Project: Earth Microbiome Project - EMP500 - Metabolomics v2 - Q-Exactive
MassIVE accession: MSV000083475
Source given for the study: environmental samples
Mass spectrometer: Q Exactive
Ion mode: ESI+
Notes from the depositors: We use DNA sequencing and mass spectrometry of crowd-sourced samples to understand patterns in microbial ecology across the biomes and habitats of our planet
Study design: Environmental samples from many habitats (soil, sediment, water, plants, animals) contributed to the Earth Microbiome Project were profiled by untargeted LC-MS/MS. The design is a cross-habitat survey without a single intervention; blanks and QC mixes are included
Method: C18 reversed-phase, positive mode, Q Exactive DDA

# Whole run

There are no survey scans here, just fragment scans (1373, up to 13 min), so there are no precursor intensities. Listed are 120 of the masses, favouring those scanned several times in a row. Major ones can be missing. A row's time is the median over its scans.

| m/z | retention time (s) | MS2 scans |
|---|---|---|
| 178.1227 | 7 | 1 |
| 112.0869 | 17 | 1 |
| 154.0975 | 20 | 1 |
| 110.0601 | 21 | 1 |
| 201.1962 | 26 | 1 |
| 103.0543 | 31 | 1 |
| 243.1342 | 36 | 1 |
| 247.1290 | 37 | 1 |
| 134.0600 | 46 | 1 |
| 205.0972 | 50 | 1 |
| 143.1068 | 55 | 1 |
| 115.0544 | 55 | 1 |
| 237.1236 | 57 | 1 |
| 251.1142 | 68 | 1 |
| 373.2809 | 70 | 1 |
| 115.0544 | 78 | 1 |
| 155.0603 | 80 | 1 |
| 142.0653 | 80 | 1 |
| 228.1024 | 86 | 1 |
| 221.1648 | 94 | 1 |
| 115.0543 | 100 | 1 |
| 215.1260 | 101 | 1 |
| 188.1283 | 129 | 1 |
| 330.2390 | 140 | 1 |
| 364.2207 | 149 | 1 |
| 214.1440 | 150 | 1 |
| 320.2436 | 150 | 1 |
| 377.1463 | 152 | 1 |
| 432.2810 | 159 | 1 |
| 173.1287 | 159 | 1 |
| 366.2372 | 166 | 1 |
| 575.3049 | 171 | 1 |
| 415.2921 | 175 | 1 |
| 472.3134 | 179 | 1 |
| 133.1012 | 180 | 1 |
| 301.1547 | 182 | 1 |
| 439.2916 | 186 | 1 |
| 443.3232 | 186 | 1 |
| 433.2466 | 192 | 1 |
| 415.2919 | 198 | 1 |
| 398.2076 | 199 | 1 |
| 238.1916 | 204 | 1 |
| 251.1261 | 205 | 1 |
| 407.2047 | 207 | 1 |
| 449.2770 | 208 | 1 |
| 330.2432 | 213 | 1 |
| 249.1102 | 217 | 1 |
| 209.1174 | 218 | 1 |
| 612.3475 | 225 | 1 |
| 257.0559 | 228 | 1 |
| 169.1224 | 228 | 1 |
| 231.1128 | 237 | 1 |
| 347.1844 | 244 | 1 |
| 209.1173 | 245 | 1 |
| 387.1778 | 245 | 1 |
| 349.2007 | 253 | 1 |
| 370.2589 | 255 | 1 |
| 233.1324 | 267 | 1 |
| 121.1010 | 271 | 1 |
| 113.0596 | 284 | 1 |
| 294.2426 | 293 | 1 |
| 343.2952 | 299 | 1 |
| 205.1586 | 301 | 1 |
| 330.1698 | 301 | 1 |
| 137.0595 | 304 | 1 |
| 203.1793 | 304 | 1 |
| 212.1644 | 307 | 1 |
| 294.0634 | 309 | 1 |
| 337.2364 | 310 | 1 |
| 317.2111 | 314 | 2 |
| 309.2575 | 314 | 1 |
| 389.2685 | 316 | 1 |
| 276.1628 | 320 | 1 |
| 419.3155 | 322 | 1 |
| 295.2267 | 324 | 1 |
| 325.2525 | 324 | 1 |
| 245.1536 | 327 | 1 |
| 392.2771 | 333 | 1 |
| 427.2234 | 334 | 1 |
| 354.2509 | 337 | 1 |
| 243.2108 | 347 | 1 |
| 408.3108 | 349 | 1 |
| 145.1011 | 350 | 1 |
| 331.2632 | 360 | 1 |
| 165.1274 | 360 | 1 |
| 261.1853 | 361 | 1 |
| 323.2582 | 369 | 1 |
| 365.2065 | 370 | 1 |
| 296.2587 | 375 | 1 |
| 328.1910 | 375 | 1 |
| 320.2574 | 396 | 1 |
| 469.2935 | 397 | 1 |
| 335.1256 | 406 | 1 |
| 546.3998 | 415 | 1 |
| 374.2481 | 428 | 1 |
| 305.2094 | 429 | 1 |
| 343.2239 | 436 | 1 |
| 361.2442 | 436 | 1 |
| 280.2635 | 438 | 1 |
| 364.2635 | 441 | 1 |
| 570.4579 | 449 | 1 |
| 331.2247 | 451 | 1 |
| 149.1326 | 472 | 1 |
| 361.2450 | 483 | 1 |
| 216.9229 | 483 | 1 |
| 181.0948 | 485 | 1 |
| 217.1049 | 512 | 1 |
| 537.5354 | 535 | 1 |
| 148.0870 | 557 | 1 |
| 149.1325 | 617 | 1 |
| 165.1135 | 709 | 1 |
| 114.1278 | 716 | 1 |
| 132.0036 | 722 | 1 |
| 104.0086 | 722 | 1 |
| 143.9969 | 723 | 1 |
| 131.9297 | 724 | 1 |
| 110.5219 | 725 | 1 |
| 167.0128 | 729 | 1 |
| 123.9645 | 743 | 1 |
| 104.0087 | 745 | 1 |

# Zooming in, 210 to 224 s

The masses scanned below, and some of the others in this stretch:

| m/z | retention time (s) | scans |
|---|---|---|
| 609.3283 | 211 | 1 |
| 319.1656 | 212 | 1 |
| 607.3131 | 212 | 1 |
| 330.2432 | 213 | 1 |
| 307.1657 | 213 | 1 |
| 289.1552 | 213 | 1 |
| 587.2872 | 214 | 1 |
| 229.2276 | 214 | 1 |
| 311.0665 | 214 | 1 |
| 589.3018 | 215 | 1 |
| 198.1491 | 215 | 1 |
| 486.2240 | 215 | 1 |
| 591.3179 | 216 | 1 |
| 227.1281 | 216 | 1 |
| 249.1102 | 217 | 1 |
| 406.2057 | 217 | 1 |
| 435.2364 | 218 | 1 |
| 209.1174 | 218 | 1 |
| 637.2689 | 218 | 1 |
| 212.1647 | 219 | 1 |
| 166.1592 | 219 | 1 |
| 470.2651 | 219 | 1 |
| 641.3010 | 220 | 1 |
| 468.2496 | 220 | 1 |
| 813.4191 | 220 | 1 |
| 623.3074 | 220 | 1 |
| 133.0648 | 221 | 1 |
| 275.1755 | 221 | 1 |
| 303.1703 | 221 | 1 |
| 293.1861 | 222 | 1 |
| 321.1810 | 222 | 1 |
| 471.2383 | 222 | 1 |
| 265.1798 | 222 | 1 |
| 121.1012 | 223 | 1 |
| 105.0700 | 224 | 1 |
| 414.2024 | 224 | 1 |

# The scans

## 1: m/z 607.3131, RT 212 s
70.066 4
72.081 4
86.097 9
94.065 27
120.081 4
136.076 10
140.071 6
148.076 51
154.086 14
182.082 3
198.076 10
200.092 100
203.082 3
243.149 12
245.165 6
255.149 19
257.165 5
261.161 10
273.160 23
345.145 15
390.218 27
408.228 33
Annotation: [M+H]+ of C33H42N4O7; a weak lead is C=CC1=C(C)C(Cc2[nH]c(Cc3[nH]c(C=C4NC(=O)C(C)C4CC)c(C)c3CC(O)C(=O)O)c(CCC(=O)O)c2C)NC1=O or something close to it. Class: Tetrapyrroles and derivatives.
Annotated peaks: m/z 408.228 C24H30N3O3+; m/z 390.218 C24H28N3O2+; m/z 345.145 C18H21N2O5+; m/z 273.160 C16H21N2O2+; m/z 261.161 C15H21N2O2+; m/z 257.165 C16H21N2O+; m/z 255.149 C16H19N2O+; m/z 245.165 C15H21N2O+; m/z 243.149 C15H19N2O+; m/z 200.092 C9H14NO4+; m/z 198.076 C9H12NO4+; m/z 154.086 C8H12NO2+; m/z 148.076 C9H10NO+; m/z 140.071 C7H10NO2+; m/z 136.076 C8H10NO+; m/z 120.081 C8H10N+; m/z 94.065 C6H8N+; m/z 86.097 C5H12N+; m/z 72.081 C4H10N+

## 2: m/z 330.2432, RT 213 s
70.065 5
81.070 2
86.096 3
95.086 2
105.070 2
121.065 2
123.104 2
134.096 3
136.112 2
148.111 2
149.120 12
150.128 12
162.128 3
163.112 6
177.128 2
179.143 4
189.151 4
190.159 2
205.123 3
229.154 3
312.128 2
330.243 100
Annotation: C21H32NO2+; most likely C21H31NO2 as [M+H]+. No structure assigned.
Structure candidates for C21H31NO2 [M+H]+, most likely first: CC1CN2CC3CCCC4=C(CCO)CCC45C(=O)C1CC2C35C 0.10; something else 0.90
Annotated peaks: m/z 330.243 C21H32NO2+ (precursor); m/z 205.123 C13H17O2+; m/z 190.159 C13H20N+; m/z 189.151 C13H19N+•; m/z 179.143 C12H19O+; m/z 177.128 C12H17O+; m/z 163.112 C11H15O+; m/z 162.128 C11H16N+; m/z 150.128 C10H16N+; m/z 149.120 C10H15N+•; m/z 148.111 C10H14N+; m/z 136.112 C9H14N+; m/z 134.096 C9H12N+; m/z 121.065 C8H9O+; m/z 105.070 C8H9+; m/z 95.086 C7H11+; m/z 86.096 C5H12N+; m/z 81.070 C6H9+; m/z 70.065 C4H8N+

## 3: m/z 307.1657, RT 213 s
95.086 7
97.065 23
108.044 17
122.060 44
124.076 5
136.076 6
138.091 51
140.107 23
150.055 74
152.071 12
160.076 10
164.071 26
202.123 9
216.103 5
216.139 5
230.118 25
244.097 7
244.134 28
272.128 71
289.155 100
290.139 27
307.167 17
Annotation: Composition C16H23N2O4+; not identified further.
Annotated peaks: m/z 307.167 C16H23N2O4+ (precursor); m/z 290.139 C16H20NO4+ loss of NH3; m/z 289.155 C16H21N2O3+ loss of H2O; m/z 272.128 C16H18NO3+ loss of H2O + NH3; m/z 244.134 C15H18NO2+ loss of CH5NO2; m/z 244.097 C14H14NO3+; m/z 230.118 C14H16NO2+ loss of C2H7NO2; m/z 216.139 C14H18NO+ loss of C2H5NO3; m/z 216.103 C13H14NO2+ loss of C3H9NO2; m/z 202.123 C13H16NO+; m/z 164.071 C9H10NO2+; m/z 160.076 C10H10NO+; m/z 152.071 C8H10NO2+; m/z 150.055 C8H8NO2+; m/z 140.107 C8H14NO+; m/z 138.091 C8H12NO+; m/z 136.076 C8H10NO+; m/z 124.076 C7H10NO+; m/z 122.060 C7H8NO+; m/z 108.044 C6H6NO+; m/z 97.065 C6H9O+; m/z 95.086 C7H11+

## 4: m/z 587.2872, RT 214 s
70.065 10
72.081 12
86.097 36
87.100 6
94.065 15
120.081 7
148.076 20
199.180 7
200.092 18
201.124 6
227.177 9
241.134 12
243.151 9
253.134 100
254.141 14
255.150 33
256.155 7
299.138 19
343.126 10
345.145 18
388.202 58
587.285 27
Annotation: C33H39N4O6+; most likely C33H38N4O6 as [M+H]+. No structure assigned. Class: Tetrapyrroles and derivatives.
Annotated peaks: m/z 587.285 C33H39N4O6+ (precursor); m/z 388.202 C24H26N3O2+; m/z 345.145 C18H21N2O5+; m/z 299.138 C17H19N2O3+; m/z 255.150 C16H19N2O+; m/z 254.141 C16H18N2O+•; m/z 253.134 C16H17N2O+; m/z 241.134 C15H17N2O+; m/z 201.124 C9H17N2O3+; m/z 200.092 C9H14NO4+; m/z 199.180 C11H23N2O+; m/z 148.076 C9H10NO+; m/z 120.081 C8H10N+; m/z 94.065 C6H8N+; m/z 86.097 C5H12N+; m/z 72.081 C4H10N+; m/z 70.065 C4H8N+

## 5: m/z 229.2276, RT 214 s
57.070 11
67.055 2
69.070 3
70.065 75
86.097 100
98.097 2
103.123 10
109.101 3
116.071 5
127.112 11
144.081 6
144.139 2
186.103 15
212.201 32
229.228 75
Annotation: C13H29N2O+; most likely C13H28N2O as [M+H]+. No structure assigned. Class: Carboximidic acids and derivatives.
Annotated peaks: m/z 229.228 C13H29N2O+ (precursor); m/z 212.201 C13H26NO+ loss of NH3; m/z 127.112 C8H15O+; m/z 103.123 C5H15N2+; m/z 86.097 C5H12N+; m/z 70.065 C4H8N+; m/z 57.070 C4H9+

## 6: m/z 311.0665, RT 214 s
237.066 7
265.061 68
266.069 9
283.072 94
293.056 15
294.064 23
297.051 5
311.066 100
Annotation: C16H11N2O5+; most likely C16H10N2O5 as [M+H]+. No structure assigned.
Annotated peaks: m/z 311.066 C16H11N2O5+ (precursor); m/z 297.051 C15H9N2O5+ loss of CH2; m/z 294.064 C16H10N2O4+•; m/z 293.056 C16H9N2O4+ loss of H2O; m/z 283.072 C15H11N2O4+ loss of CO; m/z 265.061 C15H9N2O3+ loss of CH2O2; m/z 237.066 C14H9N2O2+ loss of C2H2O3

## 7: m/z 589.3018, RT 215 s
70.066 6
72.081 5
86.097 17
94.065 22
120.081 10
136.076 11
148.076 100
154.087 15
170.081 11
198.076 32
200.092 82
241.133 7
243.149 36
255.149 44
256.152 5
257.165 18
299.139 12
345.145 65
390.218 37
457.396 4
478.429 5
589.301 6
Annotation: Comes out with scan 1, and the two masses fit one molecule, C33H42N4O7, as [M+H]+ there and [M+H-H2O]+ here. Going by this scan only: [M+H]+ of C33H40N4O6; a weak lead is C=CC1=C(C)C(=O)NC1Cc1[nH]c(Cc2[nH]c3c(c2C)C(=O)CC3=C2NC(C(=O)O)C(C)C2CCC(=O)O)c(CC)c1C or something close to it. Class: Tetrapyrroles and derivatives.
Structure candidates for C33H40N4O6 [M+H]+, most likely first: C=CC1=C(C)C(=O)NC1Cc1[nH]c(Cc2[nH]c3c(c2C)C(=O)CC3=C2NC(C(=O)O)C(C)C2CCC(=O)O)c(CC)c1C 0.22; C=CC1=C(C)C(=O)NC1Cc1[nH]c(Cc2[nH]c3c(c2C)C(=O)CC3=C2NC(CC(=O)O)C(C)C2CC(=O)O)c(CC)c1C 0.04; something else 0.74
Annotated peaks: m/z 589.301 C33H41N4O6+ (precursor); m/z 390.218 C24H28N3O2+; m/z 345.145 C18H21N2O5+; m/z 299.139 C17H19N2O3+; m/z 257.165 C16H21N2O+; m/z 255.149 C16H19N2O+; m/z 243.149 C15H19N2O+; m/z 200.092 C9H14NO4+; m/z 198.076 C9H12NO4+; m/z 170.081 C8H12NO3+; m/z 154.087 C8H12NO2+; m/z 148.076 C9H10NO+; m/z 136.076 C8H10NO+; m/z 120.081 C8H10N+; m/z 94.065 C6H8N+; m/z 86.097 C5H12N+; m/z 72.081 C4H10N+; m/z 70.066 C4H8N+

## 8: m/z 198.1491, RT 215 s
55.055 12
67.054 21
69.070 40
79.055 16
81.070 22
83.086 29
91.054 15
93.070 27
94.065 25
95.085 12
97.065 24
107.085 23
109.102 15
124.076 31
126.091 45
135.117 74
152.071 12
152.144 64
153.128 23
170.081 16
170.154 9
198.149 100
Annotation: Composition C11H20NO2+; not identified further.
Annotated peaks: m/z 198.149 C11H20NO2+ (precursor); m/z 170.154 C10H20NO+ loss of CO; m/z 153.128 C10H17O+ loss of CH3NO; m/z 152.144 C10H18N+ loss of CH2O2; m/z 135.117 C10H15+ loss of CH5NO2; m/z 126.091 C7H12NO+ loss of C4H8O; m/z 124.076 C7H10NO+ loss of C4H10O; m/z 109.102 C8H13+ loss of C3H7NO2; m/z 107.085 C8H11+ loss of C3H9NO2; m/z 97.065 C6H9O+; m/z 95.085 C7H11+; m/z 94.065 C6H8N+; m/z 93.070 C7H9+; m/z 91.054 C7H7+; m/z 83.086 C6H11+; m/z 81.070 C6H9+; m/z 79.055 C6H7+; m/z 69.070 C5H9+; m/z 67.054 C5H7+; m/z 55.055 C4H7+

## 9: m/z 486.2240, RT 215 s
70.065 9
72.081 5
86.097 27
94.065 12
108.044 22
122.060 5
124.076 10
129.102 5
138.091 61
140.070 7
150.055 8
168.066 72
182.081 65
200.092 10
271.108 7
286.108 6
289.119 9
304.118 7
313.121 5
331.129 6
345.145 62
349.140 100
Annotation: Ranked ion formulas (unconfirmed): C25H32N3O7+ 0.51. The first would be C25H31N3O7 as [M+H]+. If C25H32N3O7+: assigned product ions: 349.140 C17H21N2O6+, 345.145 C18H21N2O5+, 331.129 C17H19N2O5+, 304.118 C16H18NO5+, 289.119 C15H17N2O4+, 286.108 C16H16NO4+, 271.108 C15H15N2O3+, 200.092 C9H14NO4+, 182.081 C9H12NO3+, 168.066 C8H10NO3+, 150.055 C8H8NO2+, 140.070 C7H10NO2+, 138.091 C8H12NO+, 129.102 C6H13N2O+, 124.076 C7H10NO+, 122.060 C7H8NO+, 108.044 C6H6NO+, 94.065 C6H8N+, 86.097 C5H12N+, 72.081 C4H10N+, 70.065 C4H8N+. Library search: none.

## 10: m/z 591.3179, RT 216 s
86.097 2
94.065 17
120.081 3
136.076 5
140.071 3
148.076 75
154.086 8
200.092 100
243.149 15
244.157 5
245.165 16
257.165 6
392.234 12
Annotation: C33H43N4O6+; most likely C33H42N4O6 as [M+H]+. No structure assigned. Class: Tetrapyrroles and derivatives.
Annotated peaks: m/z 392.234 C24H30N3O2+; m/z 257.165 C16H21N2O+; m/z 245.165 C15H21N2O+; m/z 243.149 C15H19N2O+; m/z 200.092 C9H14NO4+; m/z 154.086 C8H12NO2+; m/z 148.076 C9H10NO+; m/z 136.076 C8H10NO+; m/z 94.065 C6H8N+

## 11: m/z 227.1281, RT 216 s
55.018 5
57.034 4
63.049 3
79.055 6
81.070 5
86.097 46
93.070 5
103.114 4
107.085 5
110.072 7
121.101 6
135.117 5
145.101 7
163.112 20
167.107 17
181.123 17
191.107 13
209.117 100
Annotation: Mass differences fit H2O to 209.117, CH2O2 to 181.123, C2H4O2 to 167.107, CH2O2 + H2O to 163.112. Fragments with one fitting formula: 163.112 C11H15O+, 121.101 C9H13+, 110.072 C5H8N3+, 107.085 C8H11+, 93.070 C7H9+, 86.097 C5H12N+, 79.055 C6H7+. Possible markers: 86.097 (leucine or isoleucine immonium). No confident formula. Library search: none.

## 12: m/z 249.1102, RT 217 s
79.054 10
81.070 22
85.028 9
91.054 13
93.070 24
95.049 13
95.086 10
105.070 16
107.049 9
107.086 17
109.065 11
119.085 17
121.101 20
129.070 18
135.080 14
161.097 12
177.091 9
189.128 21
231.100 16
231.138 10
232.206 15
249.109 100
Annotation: C12H18NaO4+; most likely C12H18O4 as [M+Na]+. No structure assigned. A better scan would help confirm this.
Annotated peaks: m/z 249.109 C12H18NaO4+ (precursor); m/z 231.100 C12H16NaO3+ loss of H2O; m/z 177.091 C11H13O2+; m/z 161.097 C11H13O+; m/z 135.080 C9H11O+; m/z 129.070 C10H9+; m/z 121.101 C9H13+; m/z 119.085 C9H11+; m/z 109.065 C7H9O+; m/z 107.086 C8H11+; m/z 107.049 C7H7O+; m/z 105.070 C8H9+; m/z 95.086 C7H11+; m/z 95.049 C6H7O+; m/z 93.070 C7H9+; m/z 91.054 C7H7+; m/z 85.028 C4H5O2+; m/z 81.070 C6H9+; m/z 79.054 C6H7+

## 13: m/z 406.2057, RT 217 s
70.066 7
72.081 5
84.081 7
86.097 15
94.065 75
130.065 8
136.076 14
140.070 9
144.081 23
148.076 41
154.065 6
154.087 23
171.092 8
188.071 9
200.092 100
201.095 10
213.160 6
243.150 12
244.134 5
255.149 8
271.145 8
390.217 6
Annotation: Fragments with one fitting formula: 171.092 C11H11N2+, 154.087 C8H12NO2+, 144.081 C10H10N+, 136.076 C8H10NO+, 130.065 C9H8N+, 94.065 C6H8N+, 86.097 C5H12N+, 84.081 C5H10N+, 70.066 C4H8N+. Possible markers: 86.097 (leucine or isoleucine immonium). No confident formula. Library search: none.

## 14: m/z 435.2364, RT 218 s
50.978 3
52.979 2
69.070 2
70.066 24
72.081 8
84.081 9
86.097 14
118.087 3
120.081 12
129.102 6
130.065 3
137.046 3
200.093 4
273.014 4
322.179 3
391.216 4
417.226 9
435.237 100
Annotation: Mass differences fit H2O to 417.226. Fragments with one fitting formula: 130.065 C9H8N+, 129.102 C6H13N2O+, 120.081 C8H10N+, 118.087 C5H12NO2+, 86.097 C5H12N+, 84.081 C5H10N+, 72.081 C4H10N+, 70.066 C4H8N+, 69.070 C5H9+. Possible markers: 120.081 (phenylalanine immonium), 86.097 (leucine or isoleucine immonium), 84.081 (lysine or pipecolate immonium). Ranked ion formulas (unconfirmed): C23H32N4NaO3+ 0.10. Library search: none.

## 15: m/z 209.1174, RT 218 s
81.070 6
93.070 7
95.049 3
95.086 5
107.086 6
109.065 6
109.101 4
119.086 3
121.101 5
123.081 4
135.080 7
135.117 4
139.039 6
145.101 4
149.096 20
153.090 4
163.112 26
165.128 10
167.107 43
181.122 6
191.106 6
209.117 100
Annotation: Composition C12H17O3+; not identified further.
Annotated peaks: m/z 209.117 C12H17O3+ (precursor); m/z 191.106 C12H15O2+ loss of H2O; m/z 181.122 C11H17O2+ loss of CO; m/z 167.107 C10H15O2+ loss of C2H2O; m/z 165.128 C11H17O+ loss of CO2; m/z 163.112 C11H15O+ loss of CH2O2; m/z 153.090 C9H13O2+ loss of C3H4O; m/z 149.096 C10H13O+ loss of C2H4O2; m/z 145.101 C11H13+ loss of CH2O2 + H2O; m/z 139.039 C7H7O3+ loss of C5H10; m/z 135.117 C10H15+ loss of C2H2O3; m/z 135.080 C9H11O+ loss of C3H6O2; m/z 123.081 C8H11O+ loss of C4H6O2; m/z 121.101 C9H13+ loss of C3H4O3; m/z 119.086 C9H11+ loss of C3H6O3; m/z 109.101 C8H13+; m/z 109.065 C7H9O+; m/z 107.086 C8H11+; m/z 95.086 C7H11+; m/z 95.049 C6H7O+; m/z 93.070 C7H9+; m/z 81.070 C6H9+

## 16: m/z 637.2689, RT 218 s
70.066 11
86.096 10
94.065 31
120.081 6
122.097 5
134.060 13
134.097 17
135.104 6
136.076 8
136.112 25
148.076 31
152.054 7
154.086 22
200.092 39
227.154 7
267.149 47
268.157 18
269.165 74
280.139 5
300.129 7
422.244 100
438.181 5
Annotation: Fragments with one fitting formula: 154.086 C8H12NO2+, 136.112 C9H14N+, 136.076 C8H10NO+, 134.097 C9H12N+, 122.097 C8H12N+, 120.081 C8H10N+, 94.065 C6H8N+, 86.096 C5H12N+, 70.066 C4H8N+. Ranked ion formulas (unconfirmed): C33H41N4O7S+ 0.08. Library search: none.

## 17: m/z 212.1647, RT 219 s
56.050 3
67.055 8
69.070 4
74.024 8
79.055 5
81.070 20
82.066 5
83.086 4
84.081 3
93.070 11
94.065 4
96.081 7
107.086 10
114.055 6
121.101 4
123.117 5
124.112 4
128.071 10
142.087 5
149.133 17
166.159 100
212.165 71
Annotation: Composition C12H22NO2+; not identified further. Class: Carboxylic acids and derivatives.
Annotated peaks: m/z 212.165 C12H22NO2+ (precursor); m/z 166.159 C11H20N+ loss of CH2O2; m/z 149.133 C11H17+ loss of CH5NO2; m/z 142.087 C7H12NO2+ loss of C5H10; m/z 128.071 C6H10NO2+ loss of C6H12; m/z 124.112 C8H14N+ loss of C4H8O2; m/z 123.117 C9H15+ loss of C3H7NO2; m/z 121.101 C9H13+ loss of C3H9NO2; m/z 114.055 C5H8NO2+ loss of C7H14; m/z 107.086 C8H11+; m/z 96.081 C6H10N+; m/z 94.065 C6H8N+; m/z 93.070 C7H9+; m/z 82.066 C5H8N+; m/z 81.070 C6H9+; m/z 79.055 C6H7+; m/z 74.024 C2H4NO2+; m/z 69.070 C5H9+; m/z 67.055 C5H7+

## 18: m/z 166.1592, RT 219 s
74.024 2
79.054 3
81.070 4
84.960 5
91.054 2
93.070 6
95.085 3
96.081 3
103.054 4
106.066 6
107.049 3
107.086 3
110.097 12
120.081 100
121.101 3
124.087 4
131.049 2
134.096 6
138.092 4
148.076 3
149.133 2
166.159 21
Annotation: Best ion formula, uncertain: C11H20N+. Much of the strong signal is not assigned to this ion.

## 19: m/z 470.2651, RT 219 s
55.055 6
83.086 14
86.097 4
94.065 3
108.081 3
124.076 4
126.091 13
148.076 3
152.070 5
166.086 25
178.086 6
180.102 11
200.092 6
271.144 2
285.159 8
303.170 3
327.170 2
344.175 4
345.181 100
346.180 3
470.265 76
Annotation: Best ion formula, uncertain: C26H36N3O5+. May be an in-source fragment.
Annotated peaks: m/z 470.265 C26H36N3O5+ (precursor); m/z 345.181 C19H25N2O4+; m/z 285.159 C17H21N2O2+; m/z 200.092 C9H14NO4+; m/z 180.102 C10H14NO2+; m/z 178.086 C10H12NO2+; m/z 166.086 C9H12NO2+; m/z 152.070 C8H10NO2+; m/z 126.091 C7H12NO+; m/z 86.097 C5H12N+; m/z 83.086 C6H11+; m/z 55.055 C4H7+

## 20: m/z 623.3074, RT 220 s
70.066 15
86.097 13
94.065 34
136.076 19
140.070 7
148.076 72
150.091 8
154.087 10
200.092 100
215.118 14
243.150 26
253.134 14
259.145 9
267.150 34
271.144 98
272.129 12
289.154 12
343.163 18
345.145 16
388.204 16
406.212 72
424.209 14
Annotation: C33H43N4O8+; most likely C33H42N4O8 as [M+H]+. No structure assigned. Class: Tetrapyrroles and derivatives.
Annotated peaks: m/z 406.212 C24H28N3O3+; m/z 388.204 C26H28O3+•; m/z 345.145 C18H21N2O5+; m/z 343.163 C16H25NO7+•; m/z 289.154 C16H21N2O3+; m/z 272.129 C16H18NO3+; m/z 271.144 C16H19N2O2+; m/z 267.150 C17H19N2O+; m/z 259.145 C15H19N2O2+; m/z 253.134 C16H17N2O+; m/z 243.150 C15H19N2O+; m/z 215.118 C13H15N2O+; m/z 200.092 C9H14NO4+; m/z 154.087 C8H12NO2+; m/z 150.091 C9H12NO+; m/z 148.076 C9H10NO+; m/z 140.070 C7H10NO2+; m/z 136.076 C8H10NO+; m/z 94.065 C6H8N+; m/z 86.097 C5H12N+; m/z 70.066 C4H8N+

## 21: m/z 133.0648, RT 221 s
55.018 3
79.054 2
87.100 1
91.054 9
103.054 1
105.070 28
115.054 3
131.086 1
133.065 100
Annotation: Composition C9H9O+; not identified further.
Annotated peaks: m/z 133.065 C9H9O+ (precursor); m/z 115.054 C9H7+ loss of H2O; m/z 105.070 C8H9+ loss of CO; m/z 103.054 C8H7+ loss of CH2O; m/z 91.054 C7H7+ loss of C2H2O; m/z 79.054 C6H7+ loss of C3H2O; m/z 55.018 C3H3O+ loss of C6H6

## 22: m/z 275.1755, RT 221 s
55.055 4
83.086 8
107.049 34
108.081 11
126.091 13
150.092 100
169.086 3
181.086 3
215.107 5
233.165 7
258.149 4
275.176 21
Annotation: Best ion formula, uncertain: C16H23N2O2+.
Annotated peaks: m/z 275.176 C16H23N2O2+ (precursor); m/z 258.149 C16H20NO2+ loss of NH3; m/z 233.165 C14H21N2O+ loss of C2H2O; m/z 215.107 C14H15O2+ loss of C2H8N2; m/z 150.092 C9H12NO+; m/z 126.091 C7H12NO+; m/z 108.081 C7H10N+; m/z 107.049 C7H7O+; m/z 83.086 C6H11+

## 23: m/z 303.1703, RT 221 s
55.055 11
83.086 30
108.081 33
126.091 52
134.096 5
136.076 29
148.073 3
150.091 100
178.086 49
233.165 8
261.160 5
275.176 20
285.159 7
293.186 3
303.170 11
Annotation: Composition C17H23N2O3+; not identified further.
Annotated peaks: m/z 303.170 C17H23N2O3+ (precursor); m/z 285.159 C17H21N2O2+ loss of H2O; m/z 275.176 C16H23N2O2+ loss of CO; m/z 261.160 C15H21N2O2+ loss of C2H2O; m/z 233.165 C14H21N2O+ loss of C3H2O2; m/z 178.086 C10H12NO2+; m/z 150.091 C9H12NO+; m/z 136.076 C8H10NO+; m/z 134.096 C9H12N+; m/z 126.091 C7H12NO+; m/z 108.081 C7H10N+; m/z 83.086 C6H11+; m/z 55.055 C4H7+

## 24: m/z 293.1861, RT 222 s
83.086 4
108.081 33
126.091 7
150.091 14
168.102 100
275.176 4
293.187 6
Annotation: Composition C16H25N2O3+; not identified further.
Annotated peaks: m/z 293.187 C16H25N2O3+ (precursor); m/z 275.176 C16H23N2O2+ loss of H2O; m/z 168.102 C9H14NO2+; m/z 150.091 C9H12NO+; m/z 126.091 C7H12NO+; m/z 108.081 C7H10N+

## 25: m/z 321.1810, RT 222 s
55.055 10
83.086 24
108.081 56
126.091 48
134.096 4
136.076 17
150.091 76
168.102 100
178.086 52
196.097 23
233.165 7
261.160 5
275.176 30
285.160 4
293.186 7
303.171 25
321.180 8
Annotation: C17H25N2O4+; most likely C17H24N2O4 as [M+H]+. No structure assigned.
Annotated peaks: m/z 321.180 C17H25N2O4+ (precursor); m/z 303.171 C17H23N2O3+ loss of H2O; m/z 293.186 C16H25N2O3+ loss of CO; m/z 275.176 C16H23N2O2+ loss of CH2O2; m/z 261.160 C15H21N2O2+ loss of C2H4O2; m/z 233.165 C14H21N2O+ loss of C3H4O3; m/z 196.097 C10H14NO3+; m/z 178.086 C10H12NO2+; m/z 168.102 C9H14NO2+; m/z 150.091 C9H12NO+; m/z 136.076 C8H10NO+; m/z 126.091 C7H12NO+; m/z 108.081 C7H10N+; m/z 83.086 C6H11+; m/z 55.055 C4H7+

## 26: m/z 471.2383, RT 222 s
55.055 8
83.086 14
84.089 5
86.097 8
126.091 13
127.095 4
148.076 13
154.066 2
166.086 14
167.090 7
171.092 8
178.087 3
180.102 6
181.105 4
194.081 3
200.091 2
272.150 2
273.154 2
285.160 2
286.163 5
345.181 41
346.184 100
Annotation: Fragments with one fitting formula: 171.092 C11H11N2+, 126.091 C7H12NO+, 86.097 C5H12N+, 83.086 C6H11+, 55.055 C4H7+. No confident formula. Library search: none.

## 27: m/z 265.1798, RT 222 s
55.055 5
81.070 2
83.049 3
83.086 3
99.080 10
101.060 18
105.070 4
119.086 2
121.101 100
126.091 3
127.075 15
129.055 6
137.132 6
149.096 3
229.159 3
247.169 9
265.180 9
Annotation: Composition C16H25O3+; not identified further.
Annotated peaks: m/z 265.180 C16H25O3+ (precursor); m/z 247.169 C16H23O2+ loss of H2O; m/z 137.132 C10H17+; m/z 129.055 C6H9O3+; m/z 127.075 C7H11O2+; m/z 121.101 C9H13+; m/z 101.060 C5H9O2+; m/z 99.080 C6H11O+; m/z 55.055 C4H7+

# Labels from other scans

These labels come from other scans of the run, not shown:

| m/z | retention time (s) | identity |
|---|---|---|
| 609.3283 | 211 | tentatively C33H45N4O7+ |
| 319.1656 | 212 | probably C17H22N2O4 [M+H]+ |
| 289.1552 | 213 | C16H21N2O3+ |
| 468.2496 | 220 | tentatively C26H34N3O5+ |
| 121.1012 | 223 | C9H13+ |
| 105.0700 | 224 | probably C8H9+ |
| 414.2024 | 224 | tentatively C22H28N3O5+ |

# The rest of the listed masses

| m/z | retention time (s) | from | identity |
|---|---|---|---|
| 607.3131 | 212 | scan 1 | tentatively C=CC1=C(C)C(Cc2[nH]c(Cc3[nH]c(C=C4NC(=O)C(C)C4CC)c(C)c3CC(O)C(=O)O)c(CCC(=O)O)c2C)NC1=O or an isomer, C33H42N4O7 [M+H]+ |
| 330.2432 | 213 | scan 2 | probably C21H31NO2 [M+H]+ |
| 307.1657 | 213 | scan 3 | C16H23N2O4+ |
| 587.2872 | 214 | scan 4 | probably C33H38N4O6 [M+H]+ |
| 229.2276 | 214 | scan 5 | probably C13H28N2O [M+H]+ |
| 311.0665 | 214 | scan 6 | probably C16H10N2O5 [M+H]+ |
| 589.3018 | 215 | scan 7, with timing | tentatively C=CC1=C(C)C(=O)NC1Cc1[nH]c(Cc2[nH]c3c(c2C)C(=O)CC3=C2NC(C(=O)O)C(C)C2CCC(=O)O)c(CC)c1C or an isomer, C33H40N4O6 [M+H]+, though it may just be [M+H-H2O]+ of the molecule that gives 607.3131 (C33H42N4O7) |
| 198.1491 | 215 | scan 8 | C11H20NO2+ |
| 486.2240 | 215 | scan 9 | unknown |
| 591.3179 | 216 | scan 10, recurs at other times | probably C33H42N4O6 [M+H]+ (perhaps background, or a peak's tail) |
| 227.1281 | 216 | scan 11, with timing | probably [M+H]+ of the molecule that gives 249.1102 (C12H18O4) |
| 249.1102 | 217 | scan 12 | probably C12H18O4 [M+Na]+ |
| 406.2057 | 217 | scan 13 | unknown |
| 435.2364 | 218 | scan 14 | unknown |
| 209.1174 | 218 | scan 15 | C12H17O3+ |
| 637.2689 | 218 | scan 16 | unknown |
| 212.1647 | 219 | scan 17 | C12H22NO2+ |
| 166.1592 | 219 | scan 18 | tentatively C11H20N+ (the spectrum may be mixed) |
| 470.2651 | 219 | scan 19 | tentatively C26H36N3O5+ |
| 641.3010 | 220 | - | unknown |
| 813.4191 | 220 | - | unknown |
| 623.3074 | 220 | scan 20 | probably C33H42N4O8 [M+H]+ |
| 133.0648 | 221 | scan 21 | C9H9O+ |
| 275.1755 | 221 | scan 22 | tentatively C16H23N2O2+ |
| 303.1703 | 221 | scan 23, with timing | probably [M+H-H2O]+ of the molecule that gives 321.1810 (C17H24N2O4) |
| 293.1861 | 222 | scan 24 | C16H25N2O3+ |
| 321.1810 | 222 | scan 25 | probably C17H24N2O4 [M+H]+ |
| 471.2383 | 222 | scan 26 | unknown |
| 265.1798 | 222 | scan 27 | C16H25O3+ |

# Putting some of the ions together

- At 217 s, 2 masses probably come from one molecule, C12H18O4: 249.1102 [M+Na]+ and 227.1281 [M+H]+.
- At 222 s, 2 masses probably come from one molecule, C17H24N2O4: 321.1810 [M+H]+ and 303.1703 [M+H-H2O]+.